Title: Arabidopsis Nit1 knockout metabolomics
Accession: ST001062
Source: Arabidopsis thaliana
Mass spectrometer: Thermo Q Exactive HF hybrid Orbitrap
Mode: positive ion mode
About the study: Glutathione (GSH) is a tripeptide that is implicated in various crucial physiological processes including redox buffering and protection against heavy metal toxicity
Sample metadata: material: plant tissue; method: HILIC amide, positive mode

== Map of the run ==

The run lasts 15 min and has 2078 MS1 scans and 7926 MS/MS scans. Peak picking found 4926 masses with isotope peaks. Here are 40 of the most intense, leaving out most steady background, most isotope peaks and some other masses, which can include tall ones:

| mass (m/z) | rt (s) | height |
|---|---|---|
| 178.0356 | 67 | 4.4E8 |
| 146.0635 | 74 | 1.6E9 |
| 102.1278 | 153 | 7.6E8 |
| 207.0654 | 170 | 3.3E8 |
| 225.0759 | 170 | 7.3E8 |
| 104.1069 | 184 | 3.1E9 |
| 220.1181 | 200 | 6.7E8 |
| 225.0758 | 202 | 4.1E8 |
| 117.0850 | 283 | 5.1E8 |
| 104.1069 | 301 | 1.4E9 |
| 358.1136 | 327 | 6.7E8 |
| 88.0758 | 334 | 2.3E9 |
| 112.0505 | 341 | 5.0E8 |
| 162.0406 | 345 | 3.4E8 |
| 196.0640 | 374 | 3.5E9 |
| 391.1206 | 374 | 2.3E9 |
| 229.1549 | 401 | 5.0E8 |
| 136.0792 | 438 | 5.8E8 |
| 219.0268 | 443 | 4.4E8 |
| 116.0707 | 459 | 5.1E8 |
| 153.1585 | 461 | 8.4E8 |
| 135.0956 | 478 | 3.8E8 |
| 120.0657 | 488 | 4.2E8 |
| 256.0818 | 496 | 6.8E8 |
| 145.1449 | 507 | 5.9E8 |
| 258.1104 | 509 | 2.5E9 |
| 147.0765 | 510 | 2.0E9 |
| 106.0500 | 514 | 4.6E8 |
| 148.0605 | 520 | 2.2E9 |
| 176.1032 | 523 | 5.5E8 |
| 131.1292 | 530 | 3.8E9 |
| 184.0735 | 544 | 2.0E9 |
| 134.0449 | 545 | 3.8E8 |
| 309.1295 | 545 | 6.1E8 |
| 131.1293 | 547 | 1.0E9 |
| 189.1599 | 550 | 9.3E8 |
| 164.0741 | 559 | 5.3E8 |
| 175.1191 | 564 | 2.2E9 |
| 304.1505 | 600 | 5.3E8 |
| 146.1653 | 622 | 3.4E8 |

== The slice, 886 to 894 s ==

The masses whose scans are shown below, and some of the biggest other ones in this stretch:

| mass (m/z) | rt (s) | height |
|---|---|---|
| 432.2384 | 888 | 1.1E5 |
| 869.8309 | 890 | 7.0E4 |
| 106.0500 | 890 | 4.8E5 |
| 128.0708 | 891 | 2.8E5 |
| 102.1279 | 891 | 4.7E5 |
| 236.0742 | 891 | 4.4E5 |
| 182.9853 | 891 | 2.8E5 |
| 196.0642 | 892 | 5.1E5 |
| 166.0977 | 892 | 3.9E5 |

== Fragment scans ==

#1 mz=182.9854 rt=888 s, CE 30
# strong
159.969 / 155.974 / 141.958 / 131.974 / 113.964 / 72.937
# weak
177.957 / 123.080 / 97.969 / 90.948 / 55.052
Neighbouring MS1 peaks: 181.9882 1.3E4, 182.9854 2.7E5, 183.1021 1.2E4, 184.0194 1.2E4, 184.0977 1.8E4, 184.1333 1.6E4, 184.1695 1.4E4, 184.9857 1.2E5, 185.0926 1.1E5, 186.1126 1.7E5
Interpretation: Likely inorganic or metal-containing ion. Confidence 0.80.

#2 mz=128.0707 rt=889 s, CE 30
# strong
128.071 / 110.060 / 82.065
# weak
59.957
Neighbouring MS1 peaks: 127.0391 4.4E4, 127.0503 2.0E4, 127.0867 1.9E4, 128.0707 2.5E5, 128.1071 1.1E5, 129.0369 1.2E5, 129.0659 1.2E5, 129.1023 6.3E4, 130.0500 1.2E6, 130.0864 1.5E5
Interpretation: Ion C6H10NO2+, likely [M+H]+ of C6H9NO2; structure open. Confidence 0.74.
Peak assignments:
  82.065 = C5H8N+ loss of CH2O2
  110.060 = C6H8NO+ loss of H2O
  128.071 = precursor

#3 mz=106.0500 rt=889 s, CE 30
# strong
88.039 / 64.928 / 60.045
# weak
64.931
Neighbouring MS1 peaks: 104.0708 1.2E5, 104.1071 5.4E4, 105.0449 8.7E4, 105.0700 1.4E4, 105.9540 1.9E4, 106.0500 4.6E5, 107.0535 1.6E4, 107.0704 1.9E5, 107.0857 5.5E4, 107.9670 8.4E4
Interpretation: Tentatively SERINE, NC(CO)C(=O)O (C3H7NO3, [M+H]+). Confidence 0.62. Likely class: Carboxylic acids and derivatives.
Peak assignments:
  60.045 = C2H6NO+ loss of CH2O2
  88.039 = C3H6NO2+ loss of H2O
Ranked candidates for C3H7NO3 [M+H]+:
  SERINE, NC(CO)C(=O)O, p=0.62
  not listed, p=0.38

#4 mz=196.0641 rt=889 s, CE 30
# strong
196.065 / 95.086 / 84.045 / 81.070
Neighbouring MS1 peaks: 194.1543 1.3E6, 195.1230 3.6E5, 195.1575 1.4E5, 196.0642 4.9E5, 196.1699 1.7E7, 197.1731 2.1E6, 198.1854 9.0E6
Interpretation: Ion C6H14NO4S+, likely [M+H]+ of C6H13NO4S; structure open. A better scan would help confirm this. Confidence 0.79. The spectrum may be mixed.
Peak assignments:
  81.070 = C6H9+
  84.045 = C4H6NO+
  196.065 = precursor
Ranked candidates for C6H13NO4S [M+H]+:
  MES, O=S(=O)(O)CCN1CCOCC1, p=0.10
  not listed, p=0.90

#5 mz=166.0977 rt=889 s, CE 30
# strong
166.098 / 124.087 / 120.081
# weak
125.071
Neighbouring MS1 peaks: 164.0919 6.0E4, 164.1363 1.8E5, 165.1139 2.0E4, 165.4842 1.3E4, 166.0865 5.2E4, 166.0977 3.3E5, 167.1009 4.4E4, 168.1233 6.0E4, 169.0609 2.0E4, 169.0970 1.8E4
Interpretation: Ion C8H12N3O+, likely [M+H]+ of C8H11N3O; structure open. Confidence 0.86.
Peak assignments:
  124.087 = C6H10N3+ loss of C2H2O
  125.071 = C6H9N2O+ loss of C2H3N
  166.098 = precursor

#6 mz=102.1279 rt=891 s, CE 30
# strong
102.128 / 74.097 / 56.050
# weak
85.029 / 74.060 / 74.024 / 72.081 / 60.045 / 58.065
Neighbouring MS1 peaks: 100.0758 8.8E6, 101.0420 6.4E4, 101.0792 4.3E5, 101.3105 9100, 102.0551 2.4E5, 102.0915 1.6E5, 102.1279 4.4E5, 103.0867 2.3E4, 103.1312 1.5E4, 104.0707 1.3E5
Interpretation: Ion C6H16N+, likely [M+H]+ of C6H15N; structure open. Confidence 0.88.
Peak assignments:
  58.065 = C3H8N+ loss of C3H8
  72.081 = C4H10N+ loss of C2H6
  74.097 = C4H12N+ loss of C2H4
  102.128 = precursor
Ranked candidates for C6H15N [M+H]+:
  Triethylamine, CCN(CC)CC, p=0.44
  not listed, p=0.56

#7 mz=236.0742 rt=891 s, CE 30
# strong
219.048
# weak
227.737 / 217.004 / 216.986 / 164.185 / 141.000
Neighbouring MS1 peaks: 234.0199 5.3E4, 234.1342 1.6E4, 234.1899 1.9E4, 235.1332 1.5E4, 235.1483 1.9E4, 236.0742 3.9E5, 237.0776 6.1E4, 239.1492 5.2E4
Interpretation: Best ion formula, uncertain: C12H14NO2S+. Confidence 0.74.
Peak assignments:
  141.000 = C6H5O2S+ loss of C6H9N
  219.048 = C12H11O2S+ loss of NH3

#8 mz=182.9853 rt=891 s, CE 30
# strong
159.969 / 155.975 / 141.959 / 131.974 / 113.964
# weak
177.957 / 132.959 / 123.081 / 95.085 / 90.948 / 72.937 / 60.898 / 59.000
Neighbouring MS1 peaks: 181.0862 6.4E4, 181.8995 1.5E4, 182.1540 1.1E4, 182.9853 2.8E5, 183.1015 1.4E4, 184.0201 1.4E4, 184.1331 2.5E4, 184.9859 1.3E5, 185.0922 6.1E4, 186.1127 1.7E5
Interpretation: Likely inorganic or metal-containing ion. Confidence 0.80.

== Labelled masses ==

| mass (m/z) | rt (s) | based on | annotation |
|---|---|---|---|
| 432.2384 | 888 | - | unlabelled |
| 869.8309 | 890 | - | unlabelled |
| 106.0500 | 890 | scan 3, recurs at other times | tentatively SERINE, C3H7NO3 [M+H]+ (perhaps background, or a peak's tail) |
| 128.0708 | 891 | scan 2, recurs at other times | probably C6H9NO2 [M+H]+ (perhaps background, or a peak's tail) |
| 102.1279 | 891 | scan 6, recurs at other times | probably C6H15N [M+H]+ (perhaps background, or a peak's tail) |
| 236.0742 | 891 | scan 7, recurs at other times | tentatively C12H14NO2S+ (perhaps background, or a peak's tail) |
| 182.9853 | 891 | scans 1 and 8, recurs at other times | probably an inorganic or metal-containing ion (perhaps background, or a peak's tail) |
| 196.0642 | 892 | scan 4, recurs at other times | probably C6H13NO4S [M+H]+ (the spectrum may be mixed) (perhaps background, or a peak's tail) |
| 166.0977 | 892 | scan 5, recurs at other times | probably C8H11N3O [M+H]+ (perhaps background, or a peak's tail) |